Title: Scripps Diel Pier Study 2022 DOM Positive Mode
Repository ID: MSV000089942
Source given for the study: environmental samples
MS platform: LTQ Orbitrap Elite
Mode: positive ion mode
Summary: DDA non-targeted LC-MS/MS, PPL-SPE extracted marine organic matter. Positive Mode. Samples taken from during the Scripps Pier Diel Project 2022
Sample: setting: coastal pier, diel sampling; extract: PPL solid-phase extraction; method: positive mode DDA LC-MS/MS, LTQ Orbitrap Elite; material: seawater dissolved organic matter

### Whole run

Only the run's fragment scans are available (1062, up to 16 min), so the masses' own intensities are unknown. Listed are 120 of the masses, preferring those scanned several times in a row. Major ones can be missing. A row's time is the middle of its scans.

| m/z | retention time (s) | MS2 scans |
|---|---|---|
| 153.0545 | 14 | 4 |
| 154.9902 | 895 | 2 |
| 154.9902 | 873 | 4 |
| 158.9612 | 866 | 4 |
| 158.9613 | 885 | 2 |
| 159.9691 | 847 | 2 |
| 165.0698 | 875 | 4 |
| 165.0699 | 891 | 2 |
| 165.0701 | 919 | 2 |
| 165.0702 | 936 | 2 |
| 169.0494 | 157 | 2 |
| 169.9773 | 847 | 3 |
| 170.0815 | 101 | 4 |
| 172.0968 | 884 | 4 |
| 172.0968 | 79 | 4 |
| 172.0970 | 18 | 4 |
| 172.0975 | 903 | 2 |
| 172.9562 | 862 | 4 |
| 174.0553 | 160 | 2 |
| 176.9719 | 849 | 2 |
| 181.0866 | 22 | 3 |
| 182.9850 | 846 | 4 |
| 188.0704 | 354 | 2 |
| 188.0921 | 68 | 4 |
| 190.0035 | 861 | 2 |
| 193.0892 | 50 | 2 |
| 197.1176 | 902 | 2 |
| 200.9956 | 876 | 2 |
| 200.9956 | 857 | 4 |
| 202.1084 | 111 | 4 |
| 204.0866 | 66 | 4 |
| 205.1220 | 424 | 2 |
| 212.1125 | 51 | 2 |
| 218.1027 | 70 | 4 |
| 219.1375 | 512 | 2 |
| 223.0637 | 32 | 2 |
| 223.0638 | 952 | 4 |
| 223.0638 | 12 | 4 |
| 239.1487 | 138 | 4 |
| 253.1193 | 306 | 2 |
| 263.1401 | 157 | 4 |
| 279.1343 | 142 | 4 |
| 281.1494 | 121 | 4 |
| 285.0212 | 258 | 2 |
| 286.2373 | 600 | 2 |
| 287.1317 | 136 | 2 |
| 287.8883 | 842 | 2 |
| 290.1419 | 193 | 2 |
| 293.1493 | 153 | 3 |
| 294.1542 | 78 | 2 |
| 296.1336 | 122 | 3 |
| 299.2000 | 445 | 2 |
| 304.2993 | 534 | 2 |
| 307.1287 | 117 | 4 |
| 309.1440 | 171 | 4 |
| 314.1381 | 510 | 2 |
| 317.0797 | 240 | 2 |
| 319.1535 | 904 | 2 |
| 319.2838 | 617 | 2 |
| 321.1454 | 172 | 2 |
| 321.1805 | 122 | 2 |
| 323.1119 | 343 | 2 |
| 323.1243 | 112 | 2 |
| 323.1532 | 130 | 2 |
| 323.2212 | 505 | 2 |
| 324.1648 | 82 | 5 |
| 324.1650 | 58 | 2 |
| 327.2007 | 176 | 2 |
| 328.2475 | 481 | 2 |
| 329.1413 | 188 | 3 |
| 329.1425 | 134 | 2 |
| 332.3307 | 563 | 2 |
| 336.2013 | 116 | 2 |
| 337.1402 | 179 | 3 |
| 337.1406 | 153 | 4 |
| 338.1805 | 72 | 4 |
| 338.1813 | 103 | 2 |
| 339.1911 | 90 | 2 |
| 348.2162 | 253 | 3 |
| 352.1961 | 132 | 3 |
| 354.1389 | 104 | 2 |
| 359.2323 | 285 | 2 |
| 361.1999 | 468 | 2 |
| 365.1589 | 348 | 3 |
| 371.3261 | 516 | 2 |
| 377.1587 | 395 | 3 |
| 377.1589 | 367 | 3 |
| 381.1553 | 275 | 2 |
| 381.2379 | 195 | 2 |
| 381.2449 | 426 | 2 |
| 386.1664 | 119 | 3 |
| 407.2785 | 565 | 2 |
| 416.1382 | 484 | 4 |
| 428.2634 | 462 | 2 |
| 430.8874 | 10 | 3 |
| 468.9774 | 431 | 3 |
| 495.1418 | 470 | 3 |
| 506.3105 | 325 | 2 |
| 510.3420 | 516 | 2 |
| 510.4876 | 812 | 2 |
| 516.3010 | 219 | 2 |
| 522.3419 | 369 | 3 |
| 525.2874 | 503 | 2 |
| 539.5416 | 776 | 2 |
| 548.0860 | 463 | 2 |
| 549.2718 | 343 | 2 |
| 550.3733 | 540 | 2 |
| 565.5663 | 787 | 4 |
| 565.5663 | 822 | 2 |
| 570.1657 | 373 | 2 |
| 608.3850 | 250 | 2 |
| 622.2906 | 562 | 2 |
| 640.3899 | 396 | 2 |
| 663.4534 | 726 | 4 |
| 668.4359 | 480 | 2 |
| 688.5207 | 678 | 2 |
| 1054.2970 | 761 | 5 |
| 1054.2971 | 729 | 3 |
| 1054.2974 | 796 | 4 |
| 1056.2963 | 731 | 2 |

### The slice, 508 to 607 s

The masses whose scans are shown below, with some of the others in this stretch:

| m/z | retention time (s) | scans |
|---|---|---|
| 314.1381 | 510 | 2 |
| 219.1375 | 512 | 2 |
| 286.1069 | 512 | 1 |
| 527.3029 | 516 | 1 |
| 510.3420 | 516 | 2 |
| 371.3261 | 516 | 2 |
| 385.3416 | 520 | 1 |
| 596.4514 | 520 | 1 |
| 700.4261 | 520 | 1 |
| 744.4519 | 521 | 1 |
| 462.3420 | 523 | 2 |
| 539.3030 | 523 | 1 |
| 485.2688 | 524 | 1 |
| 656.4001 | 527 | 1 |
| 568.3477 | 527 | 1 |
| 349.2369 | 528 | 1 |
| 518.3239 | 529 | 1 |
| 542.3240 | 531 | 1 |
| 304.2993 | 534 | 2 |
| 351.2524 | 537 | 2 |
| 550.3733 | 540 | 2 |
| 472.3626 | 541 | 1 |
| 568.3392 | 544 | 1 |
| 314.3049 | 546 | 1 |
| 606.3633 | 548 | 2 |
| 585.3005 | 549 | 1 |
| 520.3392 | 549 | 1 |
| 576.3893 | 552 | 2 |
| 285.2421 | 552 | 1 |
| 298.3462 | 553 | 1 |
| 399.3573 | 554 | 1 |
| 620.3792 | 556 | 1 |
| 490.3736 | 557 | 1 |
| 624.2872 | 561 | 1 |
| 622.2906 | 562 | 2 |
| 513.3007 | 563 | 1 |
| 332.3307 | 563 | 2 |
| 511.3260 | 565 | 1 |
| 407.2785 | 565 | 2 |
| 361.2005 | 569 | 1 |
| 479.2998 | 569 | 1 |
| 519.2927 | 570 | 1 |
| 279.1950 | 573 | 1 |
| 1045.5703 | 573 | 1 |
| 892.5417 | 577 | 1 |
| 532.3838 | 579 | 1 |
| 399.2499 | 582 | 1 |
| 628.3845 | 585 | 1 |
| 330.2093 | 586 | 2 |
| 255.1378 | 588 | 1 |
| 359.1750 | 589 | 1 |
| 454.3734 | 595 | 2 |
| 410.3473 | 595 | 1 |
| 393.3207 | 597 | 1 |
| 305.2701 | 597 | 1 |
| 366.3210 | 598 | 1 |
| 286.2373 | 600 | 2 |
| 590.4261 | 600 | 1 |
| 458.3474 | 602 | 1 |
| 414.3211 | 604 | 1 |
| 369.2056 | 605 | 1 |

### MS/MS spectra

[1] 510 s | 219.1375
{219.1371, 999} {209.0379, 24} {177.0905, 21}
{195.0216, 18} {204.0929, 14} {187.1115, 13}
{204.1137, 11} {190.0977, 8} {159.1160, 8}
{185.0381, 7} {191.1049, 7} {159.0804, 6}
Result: The ion is C14H19O2+.

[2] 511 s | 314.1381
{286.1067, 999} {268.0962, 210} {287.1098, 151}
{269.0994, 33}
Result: Coumarin 314, CCOC(=O)c1cc2cc3c4c(c2oc1=O)CCCN4CCC3; C18H19NO4, [M+H]+. No standard was run. Class: Coumarins and derivatives.
Ranked candidates for C18H19NO4 [M+H]+:
Coumarin 314, CCOC(=O)c1cc2cc3c4c(c2oc1=O)CCCN4CCC3, p=0.90
other, p=0.10
Fragment ions:
268.0962 C16H14NO3+ loss of C2H6O
286.1067 C16H16NO4+ loss of C2H4

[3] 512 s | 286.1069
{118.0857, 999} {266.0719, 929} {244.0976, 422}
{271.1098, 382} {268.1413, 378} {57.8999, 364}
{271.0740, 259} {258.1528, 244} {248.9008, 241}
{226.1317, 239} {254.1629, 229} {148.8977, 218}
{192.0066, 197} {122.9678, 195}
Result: The ion is C16H16NO4+. A better scan would help confirm this.

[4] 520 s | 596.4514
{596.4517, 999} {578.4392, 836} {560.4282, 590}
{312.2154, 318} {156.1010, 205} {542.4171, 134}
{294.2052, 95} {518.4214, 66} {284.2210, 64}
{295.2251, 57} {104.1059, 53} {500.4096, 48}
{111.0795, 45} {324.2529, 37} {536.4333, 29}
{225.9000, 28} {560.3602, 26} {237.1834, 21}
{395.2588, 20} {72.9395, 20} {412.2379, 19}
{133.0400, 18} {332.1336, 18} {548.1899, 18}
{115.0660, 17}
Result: The ion is C34H62NO7+.
Fragment ions:
104.1059 C5H14NO+
111.0795 C7H11O+
156.1010 C8H14NO2+
284.2210 C16H30NO3+
294.2052 C17H28NO3+
295.2251 C18H31O3+
312.2154 C17H30NO4+
324.2529 C19H34NO3+
542.4171 C34H56NO4+ loss of 3 H2O
560.4282 C34H58NO5+ loss of 2 H2O
578.4392 C34H60NO6+ loss of H2O
596.4517 C34H62NO7+ (precursor)

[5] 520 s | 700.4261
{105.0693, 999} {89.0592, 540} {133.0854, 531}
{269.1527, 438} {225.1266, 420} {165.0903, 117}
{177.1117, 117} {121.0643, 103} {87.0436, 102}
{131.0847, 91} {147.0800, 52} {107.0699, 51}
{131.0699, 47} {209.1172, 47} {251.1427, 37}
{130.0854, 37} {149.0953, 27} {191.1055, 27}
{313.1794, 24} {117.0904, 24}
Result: Ion C36H62NO12+, likely [M+NH4]+ of C36H58O12; structure open.
Fragment ions:
87.0436 C4H7O2+
89.0592 C4H9O2+
105.0693 C8H9+
107.0699 C4H11O3+
121.0643 C8H9O+
131.0699 C6H11O3+
131.0847 C10H11+
133.0854 C6H13O3+
147.0800 C10H11O+
165.0903 C10H13O2+
177.1117 C8H17O4+
209.1172 C12H17O3+
225.1266 C16H17O+
269.1527 C18H21O2+

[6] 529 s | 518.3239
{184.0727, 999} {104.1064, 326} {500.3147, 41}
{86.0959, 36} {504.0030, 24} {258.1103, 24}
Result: [M+H]+ of LPC 18:3, C26H48NO7P (rule-based lipid annotation). Double-bond position and branching are not determined.
Fragment ions:
104.1064 C5H14NO+
184.0727 C5H15NO4P+

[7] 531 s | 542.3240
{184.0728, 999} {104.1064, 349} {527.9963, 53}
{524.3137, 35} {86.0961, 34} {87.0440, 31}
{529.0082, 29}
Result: Level 3: LPC 20:5 | C28H48NO7P | [M+H]+. The chain is known only by its carbons and double bonds.
Fragment ions:
104.1064 C5H14NO+
184.0728 C5H15NO4P+

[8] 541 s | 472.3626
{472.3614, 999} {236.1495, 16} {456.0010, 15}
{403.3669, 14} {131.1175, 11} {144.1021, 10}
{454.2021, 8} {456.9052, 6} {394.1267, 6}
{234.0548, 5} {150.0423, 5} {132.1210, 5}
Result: Level 3: LDGTS 16:1 | C26H49NO6 | [M+H]+.
Fragment ions:
144.1021 C7H14NO2+
472.3614 C26H50NO6+ (precursor)

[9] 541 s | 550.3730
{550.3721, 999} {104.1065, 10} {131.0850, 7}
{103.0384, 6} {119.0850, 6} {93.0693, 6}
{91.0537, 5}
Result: Precursor ion composition C31H52NO7+; no structure assigned.
Fragment ions:
91.0537 C7H7+
93.0693 C7H9+
103.0384 C4H7O3+
104.1065 C5H14NO+
119.0850 C9H11+
131.0850 C10H11+
550.3721 C31H52NO7+ (precursor)

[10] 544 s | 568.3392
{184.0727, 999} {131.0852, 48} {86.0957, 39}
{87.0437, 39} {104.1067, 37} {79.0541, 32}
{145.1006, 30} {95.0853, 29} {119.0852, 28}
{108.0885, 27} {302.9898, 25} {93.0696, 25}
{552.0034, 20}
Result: LPC 22:6, C30H50NO7P, [M+H]+; lysophosphatidylcholine by its class-specific fragments.
Fragment ions:
131.0852 C10H11+
184.0727 C5H15NO4P+

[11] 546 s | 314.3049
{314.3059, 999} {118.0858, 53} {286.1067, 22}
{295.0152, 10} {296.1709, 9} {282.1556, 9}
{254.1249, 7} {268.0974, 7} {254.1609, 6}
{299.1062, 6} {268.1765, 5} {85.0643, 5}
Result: Best ion formula, uncertain: C19H40NO2+.

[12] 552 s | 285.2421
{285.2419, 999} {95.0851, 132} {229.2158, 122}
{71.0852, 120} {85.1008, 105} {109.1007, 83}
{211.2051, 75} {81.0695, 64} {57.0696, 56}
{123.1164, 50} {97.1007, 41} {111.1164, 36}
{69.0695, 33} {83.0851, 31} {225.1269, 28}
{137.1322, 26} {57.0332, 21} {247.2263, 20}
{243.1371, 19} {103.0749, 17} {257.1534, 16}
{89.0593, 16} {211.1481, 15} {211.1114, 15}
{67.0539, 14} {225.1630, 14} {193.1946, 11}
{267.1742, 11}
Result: The ion is C17H33O3+.
Fragment ions:
57.0332 C3H5O+
57.0696 C4H9+
67.0539 C5H7+
69.0695 C5H9+
71.0852 C5H11+
81.0695 C6H9+
83.0851 C6H11+
85.1008 C6H13+
95.0851 C7H11+ loss of C10H22O3
97.1007 C7H13+ loss of C10H20O3
103.0749 C5H11O2+ loss of C12H22O
109.1007 C8H13+ loss of C9H20O3
111.1164 C8H15+ loss of C9H18O3
123.1164 C9H15+ loss of C8H18O3
137.1322 C10H17+ loss of C7H16O3
193.1946 C14H25+ loss of C3H8O3
211.2051 C14H27O+ loss of C3H6O2
229.2158 C14H29O2+ loss of C3H4O
247.2263 C14H31O3+ loss of C3H2
285.2419 C17H33O3+ (precursor)

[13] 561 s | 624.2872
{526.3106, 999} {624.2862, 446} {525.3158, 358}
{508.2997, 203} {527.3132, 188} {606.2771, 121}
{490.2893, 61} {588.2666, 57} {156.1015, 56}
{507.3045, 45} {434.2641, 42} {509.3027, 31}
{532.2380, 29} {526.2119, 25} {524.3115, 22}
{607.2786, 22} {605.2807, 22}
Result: The ion is best explained as C36H44ClFNO5+.
Fragment ions:
156.1015 C8H14NO2+
490.2893 C35H37FN+
508.2997 C35H39FNO+
525.3158 C36H42FO2+ loss of H2ClNO3
526.3106 C35H41FNO2+ loss of CH3ClO3
588.2666 C36H40ClFNO3+ loss of 2 H2O
606.2771 C36H42ClFNO4+ loss of H2O
624.2862 C36H44ClFNO5+ (precursor)

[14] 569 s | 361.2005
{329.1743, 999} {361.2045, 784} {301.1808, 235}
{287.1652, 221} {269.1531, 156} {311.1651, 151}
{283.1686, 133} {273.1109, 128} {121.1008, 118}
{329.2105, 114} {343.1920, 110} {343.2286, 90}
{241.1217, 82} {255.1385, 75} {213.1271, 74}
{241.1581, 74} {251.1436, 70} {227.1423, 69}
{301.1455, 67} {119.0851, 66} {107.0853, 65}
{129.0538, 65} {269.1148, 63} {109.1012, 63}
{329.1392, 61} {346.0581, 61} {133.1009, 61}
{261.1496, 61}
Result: Ion C21H29O5+, likely [M+H]+ of C21H28O5; structure open.
Fragment ions:
107.0853 C8H11+
109.1012 C8H13+
119.0851 C9H11+
121.1008 C9H13+
129.0538 C6H9O3+
133.1009 C10H13+
213.1271 C15H17O+ loss of C6H12O4
227.1423 C16H19O+ loss of C5H10O4
241.1217 C16H17O2+ loss of C5H12O3
241.1581 C17H21O+ loss of C4H8O4
269.1531 C18H21O2+ loss of C3H8O3
273.1109 C16H17O4+ loss of C5H12O
283.1686 C19H23O2+ loss of C2H6O3
329.1743 C20H25O4+ loss of CH4O

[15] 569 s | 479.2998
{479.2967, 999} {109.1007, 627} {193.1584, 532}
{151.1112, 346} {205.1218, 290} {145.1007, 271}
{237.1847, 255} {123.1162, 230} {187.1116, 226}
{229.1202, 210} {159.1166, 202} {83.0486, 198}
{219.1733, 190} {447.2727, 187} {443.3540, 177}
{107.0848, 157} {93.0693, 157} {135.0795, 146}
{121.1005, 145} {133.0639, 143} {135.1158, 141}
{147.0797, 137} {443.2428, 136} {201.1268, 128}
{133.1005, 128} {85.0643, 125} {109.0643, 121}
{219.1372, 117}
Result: The ion is C27H43O7+.
Ranked candidates for C27H42O7 [M+H]+:
CC=CCCC1CC=CC(O)C(C)(C)C(=O)C(C)C=C(C)C2(C)CC(O)CC(O)(CC(=O)O1)O2, p=0.08
20,21-didehydroacutiphycin, CC=CCCC1CC=C(C)C(O)C(C)(C)C(=O)C(C)C=C(C)C2CC(O)CC(O)(CC(=O)O1)O2, p=0.06
other, p=0.86
Fragment ions:
83.0486 C5H7O+
85.0643 C5H9O+
93.0693 C7H9+
107.0848 C8H11+
109.0643 C7H9O+
109.1007 C8H13+
121.1005 C9H13+
123.1162 C9H15+
133.0639 C9H9O+
133.1005 C10H13+
135.0795 C9H11O+
135.1158 C10H15+
145.1007 C11H13+
147.0797 C10H11O+
151.1112 C10H15O+
159.1166 C12H15+
187.1116 C13H15O+
193.1584 C13H21O+
201.1268 C14H17O+
205.1218 C13H17O2+
219.1372 C14H19O2+
219.1733 C15H23O+
237.1847 C15H25O2+
447.2727 C26H39O6+ loss of CH4O
479.2967 C27H43O7+ (precursor)

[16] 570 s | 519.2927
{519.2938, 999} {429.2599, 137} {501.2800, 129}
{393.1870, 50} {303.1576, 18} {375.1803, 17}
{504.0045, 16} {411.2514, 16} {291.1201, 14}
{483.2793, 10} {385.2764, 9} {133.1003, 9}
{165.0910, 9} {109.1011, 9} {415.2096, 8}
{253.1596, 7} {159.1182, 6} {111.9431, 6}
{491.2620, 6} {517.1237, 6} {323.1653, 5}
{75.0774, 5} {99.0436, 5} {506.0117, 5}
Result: Ion C27H44NaO8+, likely [M+Na]+ of C27H44O8; structure open.
Fragment ions:
109.1011 C8H13+
133.1003 C10H13+
165.0910 C10H13O2+
303.1576 C18H23O4+
393.1870 C19H30NaO7+ loss of C8H14O
411.2514 C26H35O4+
429.2599 C24H38NaO5+ loss of C3H6O3
501.2800 C27H42NaO7+ loss of H2O
519.2938 C27H44NaO8+ (precursor)

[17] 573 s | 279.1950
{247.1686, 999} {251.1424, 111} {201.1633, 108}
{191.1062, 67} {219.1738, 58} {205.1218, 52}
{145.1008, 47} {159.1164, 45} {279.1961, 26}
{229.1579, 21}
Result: The ion is C17H27O3+.
Fragment ions:
145.1008 C11H13+ loss of C6H14O3
159.1164 C12H15+ loss of C5H12O3
191.1062 C12H15O2+ loss of C5H12O
201.1633 C15H21+ loss of C2H6O3
205.1218 C13H17O2+ loss of C4H10O
219.1738 C15H23O+ loss of C2H4O2
247.1686 C16H23O2+ loss of CH4O
279.1961 C17H27O3+ (precursor)

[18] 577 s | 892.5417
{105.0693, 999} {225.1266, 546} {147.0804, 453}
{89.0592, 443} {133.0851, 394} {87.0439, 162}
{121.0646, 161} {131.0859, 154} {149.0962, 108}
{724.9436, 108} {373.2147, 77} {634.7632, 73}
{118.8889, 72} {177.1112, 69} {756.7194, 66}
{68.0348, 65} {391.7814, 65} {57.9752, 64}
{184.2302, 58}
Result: Ion C48H78NO14+, likely [M+NH4]+ of C48H74O14; structure open. Class: Benzene and substituted derivatives.
Fragment ions:
87.0439 C4H7O2+
105.0693 C8H9+
121.0646 C8H9O+
131.0859 C10H11+
147.0804 C10H11O+
149.0962 C10H13O+
225.1266 C16H17O+
373.2147 C26H29O2+

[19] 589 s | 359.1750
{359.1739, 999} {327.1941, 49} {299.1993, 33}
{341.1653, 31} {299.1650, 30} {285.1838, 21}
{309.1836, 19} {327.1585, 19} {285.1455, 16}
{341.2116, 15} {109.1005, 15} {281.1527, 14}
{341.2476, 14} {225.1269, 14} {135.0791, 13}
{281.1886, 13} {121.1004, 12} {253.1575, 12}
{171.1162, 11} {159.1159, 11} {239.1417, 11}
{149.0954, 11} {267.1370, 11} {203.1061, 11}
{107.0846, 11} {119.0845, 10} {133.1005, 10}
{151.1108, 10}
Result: Small ions: 171.1162 C13H15+, 159.1159 C12H15+, 151.1108 C10H15O+, 149.0954 C10H13O+, 133.1005 C10H13+, 121.1004 C9H13+, 109.1005 C8H13+. Formula: undetermined. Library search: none.

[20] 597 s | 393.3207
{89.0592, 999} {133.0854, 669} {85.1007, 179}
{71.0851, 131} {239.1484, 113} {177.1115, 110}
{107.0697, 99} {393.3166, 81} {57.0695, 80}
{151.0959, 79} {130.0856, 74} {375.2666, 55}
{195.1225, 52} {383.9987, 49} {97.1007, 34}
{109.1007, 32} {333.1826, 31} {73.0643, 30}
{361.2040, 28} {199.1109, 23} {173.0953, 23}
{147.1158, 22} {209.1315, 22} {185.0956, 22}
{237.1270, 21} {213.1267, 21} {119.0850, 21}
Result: Ion C21H45O6+, likely [M+H]+ of C21H44O6; structure open. Class: Organooxygen compounds.
Ranked candidates for C21H44O6 [M+H]+:
2-[2-[2-[2-(2-undecoxyethoxy)ethoxy]ethoxy]ethoxy]ethanol, CCCCCCCCCCCOCCOCCOCCOCCOCCO, p=0.51
CCCCCCCCC(C)COCCOCCOCCOCCOCCO, p=0.04
CCCCCCCC(C)CCOCCOCCOCCOCCOCCO, p=0.03
CCCCCCC(C)CCCOCCOCCOCCOCCOCCO, p=0.03
other, p=0.39
Fragment ions:
57.0695 C4H9+
71.0851 C5H11+
85.1007 C6H13+
107.0697 C4H11O3+
151.0959 C6H15O4+
195.1225 C8H19O5+ loss of C13H26O
239.1484 C10H23O6+ loss of C11H22
393.3166 C21H45O6+ (precursor)

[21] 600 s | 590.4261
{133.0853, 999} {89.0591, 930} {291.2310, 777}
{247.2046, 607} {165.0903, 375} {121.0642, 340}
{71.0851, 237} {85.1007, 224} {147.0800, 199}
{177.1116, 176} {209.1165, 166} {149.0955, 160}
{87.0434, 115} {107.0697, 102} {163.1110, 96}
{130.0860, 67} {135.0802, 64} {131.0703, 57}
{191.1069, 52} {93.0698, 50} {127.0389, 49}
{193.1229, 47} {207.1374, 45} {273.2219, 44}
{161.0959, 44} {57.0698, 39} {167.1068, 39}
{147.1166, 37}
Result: The ion is C31H60NO9+. Class: Phenol ethers.
Fragment ions:
71.0851 C5H11+
85.1007 C6H13+
87.0434 C4H7O2+
93.0698 C7H9+
107.0697 C4H11O3+
121.0642 C8H9O+
127.0389 C6H7O3+
131.0703 C6H11O3+
135.0802 C9H11O+
147.0800 C10H11O+
149.0955 C10H13O+
161.0959 C11H13O+
163.1110 C11H15O+
165.0903 C10H13O2+
191.1069 C12H15O2+
207.1374 C13H19O2+
209.1165 C12H17O3+
247.2046 C17H27O+
291.2310 C19H31O2+

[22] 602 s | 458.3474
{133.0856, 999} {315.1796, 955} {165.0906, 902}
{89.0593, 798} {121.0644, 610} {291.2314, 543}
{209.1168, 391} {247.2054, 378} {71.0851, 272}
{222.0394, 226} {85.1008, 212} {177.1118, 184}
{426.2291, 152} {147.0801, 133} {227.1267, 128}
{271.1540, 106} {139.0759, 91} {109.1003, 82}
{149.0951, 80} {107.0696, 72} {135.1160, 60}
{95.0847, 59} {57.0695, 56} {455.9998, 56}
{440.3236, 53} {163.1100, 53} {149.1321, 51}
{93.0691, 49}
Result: The ion is C25H48NO6+. Class: Benzene and substituted derivatives.
Fragment ions:
57.0695 C4H9+
71.0851 C5H11+
85.1008 C6H13+
93.0691 C7H9+
95.0847 C7H11+
107.0696 C4H11O3+
109.1003 C8H13+
121.0644 C8H9O+
135.1160 C10H15+
147.0801 C10H11O+
149.0951 C10H13O+
149.1321 C11H17+
165.0906 C10H13O2+
209.1168 C12H17O3+
227.1267 C12H19O4+
247.2054 C17H27O+
315.1796 C16H27O6+ loss of C9H21N

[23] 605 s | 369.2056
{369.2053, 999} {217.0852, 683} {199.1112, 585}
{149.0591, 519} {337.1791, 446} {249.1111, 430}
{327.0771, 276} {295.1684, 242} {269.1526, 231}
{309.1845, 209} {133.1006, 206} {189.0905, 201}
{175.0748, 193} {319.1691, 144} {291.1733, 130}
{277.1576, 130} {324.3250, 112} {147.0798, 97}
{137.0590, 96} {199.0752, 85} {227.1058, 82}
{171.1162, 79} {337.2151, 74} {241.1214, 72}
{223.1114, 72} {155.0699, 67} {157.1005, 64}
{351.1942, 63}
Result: The ion is C23H29O4+.
Fragment ions:
133.1006 C10H13+
137.0590 C8H9O2+
147.0798 C10H11O+
149.0591 C9H9O2+
155.0699 C8H11O3+
157.1005 C12H13+
171.1162 C13H15+ loss of C10H14O4
175.0748 C11H11O2+ loss of C12H18O2
189.0905 C12H13O2+ loss of C11H16O2
199.0752 C13H11O2+ loss of C10H18O2
199.1112 C14H15O+ loss of C9H14O3
217.0852 C13H13O3+ loss of C10H16O
223.1114 C16H15O+ loss of C7H14O3
227.1058 C15H15O2+ loss of C8H14O2
241.1214 C16H17O2+ loss of C7H12O2
249.1111 C14H17O4+ loss of C9H12
269.1526 C18H21O2+ loss of C5H8O2
277.1576 C20H21O+ loss of C3H8O3
291.1733 C21H23O+ loss of C2H6O3
295.1684 C20H23O2+ loss of C3H6O2
309.1845 C21H25O2+ loss of C2H4O2
337.1791 C22H25O3+ loss of CH4O
351.1942 C23H27O3+ loss of H2O
369.2053 C23H29O4+ (precursor)

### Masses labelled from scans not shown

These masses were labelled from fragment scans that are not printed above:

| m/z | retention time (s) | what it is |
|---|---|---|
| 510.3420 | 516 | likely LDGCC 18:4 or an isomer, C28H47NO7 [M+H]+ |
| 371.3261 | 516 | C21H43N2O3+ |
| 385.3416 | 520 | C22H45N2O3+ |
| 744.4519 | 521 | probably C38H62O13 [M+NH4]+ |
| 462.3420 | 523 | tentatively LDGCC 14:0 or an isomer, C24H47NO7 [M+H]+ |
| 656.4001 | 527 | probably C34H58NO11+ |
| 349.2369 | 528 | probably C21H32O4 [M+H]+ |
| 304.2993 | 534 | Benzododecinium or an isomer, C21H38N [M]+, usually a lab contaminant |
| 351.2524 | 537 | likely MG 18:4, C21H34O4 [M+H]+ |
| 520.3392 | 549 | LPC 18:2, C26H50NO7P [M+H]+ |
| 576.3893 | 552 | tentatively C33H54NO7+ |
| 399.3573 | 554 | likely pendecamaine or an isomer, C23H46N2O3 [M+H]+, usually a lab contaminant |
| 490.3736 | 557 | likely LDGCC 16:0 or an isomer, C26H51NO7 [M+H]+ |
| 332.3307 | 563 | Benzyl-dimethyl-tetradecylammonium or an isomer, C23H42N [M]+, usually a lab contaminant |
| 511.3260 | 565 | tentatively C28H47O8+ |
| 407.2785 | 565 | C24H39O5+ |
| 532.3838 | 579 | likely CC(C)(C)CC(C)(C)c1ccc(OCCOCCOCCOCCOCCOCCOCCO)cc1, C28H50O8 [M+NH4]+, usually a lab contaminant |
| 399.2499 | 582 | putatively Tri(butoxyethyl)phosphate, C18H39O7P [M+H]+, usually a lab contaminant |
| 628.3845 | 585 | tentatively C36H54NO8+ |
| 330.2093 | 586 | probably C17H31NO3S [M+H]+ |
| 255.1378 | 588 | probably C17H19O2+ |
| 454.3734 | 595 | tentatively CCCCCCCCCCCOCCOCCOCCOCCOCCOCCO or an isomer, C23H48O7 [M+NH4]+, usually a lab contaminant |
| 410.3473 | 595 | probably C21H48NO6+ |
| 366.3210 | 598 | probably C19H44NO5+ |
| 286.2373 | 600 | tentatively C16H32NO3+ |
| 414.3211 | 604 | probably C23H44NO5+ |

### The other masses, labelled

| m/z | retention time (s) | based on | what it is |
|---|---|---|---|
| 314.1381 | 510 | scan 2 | Coumarin 314, C18H19NO4 [M+H]+, usually a lab contaminant |
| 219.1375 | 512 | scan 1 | probably C14H19O2+ |
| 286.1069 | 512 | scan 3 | probably C16H16NO4+ |
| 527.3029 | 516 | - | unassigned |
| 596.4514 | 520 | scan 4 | C34H62NO7+ |
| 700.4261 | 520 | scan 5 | probably C36H58O12 [M+NH4]+ |
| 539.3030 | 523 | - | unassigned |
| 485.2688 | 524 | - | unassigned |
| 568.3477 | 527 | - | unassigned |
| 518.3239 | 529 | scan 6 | LPC 18:3, C26H48NO7P [M+H]+ |
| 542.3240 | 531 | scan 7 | LPC 20:5, C28H48NO7P [M+H]+ |
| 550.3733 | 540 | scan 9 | C31H52NO7+ |
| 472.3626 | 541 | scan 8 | LDGTS 16:1, C26H49NO6 [M+H]+ |
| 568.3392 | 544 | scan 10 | LPC 22:6, C30H50NO7P [M+H]+ |
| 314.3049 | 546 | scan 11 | tentatively C19H40NO2+ |
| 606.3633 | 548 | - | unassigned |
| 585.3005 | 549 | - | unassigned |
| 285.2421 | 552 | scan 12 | C17H33O3+ |
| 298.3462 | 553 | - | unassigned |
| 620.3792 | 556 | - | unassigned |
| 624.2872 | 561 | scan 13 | C36H44ClFNO5+ |
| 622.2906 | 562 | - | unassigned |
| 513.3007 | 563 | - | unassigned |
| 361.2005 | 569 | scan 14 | probably C21H28O5 [M+H]+ |
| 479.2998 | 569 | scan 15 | C27H43O7+ |
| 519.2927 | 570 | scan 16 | probably C27H44O8 [M+Na]+ |
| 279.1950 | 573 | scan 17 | C17H27O3+ |
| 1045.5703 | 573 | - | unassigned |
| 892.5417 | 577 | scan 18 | probably C48H74O14 [M+NH4]+ |
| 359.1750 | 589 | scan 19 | unassigned |
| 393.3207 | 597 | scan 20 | probably C21H44O6 [M+H]+ |
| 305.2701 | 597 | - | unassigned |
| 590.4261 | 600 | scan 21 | C31H60NO9+ |
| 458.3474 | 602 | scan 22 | C25H48NO6+ |
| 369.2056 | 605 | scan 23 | C23H29O4+ |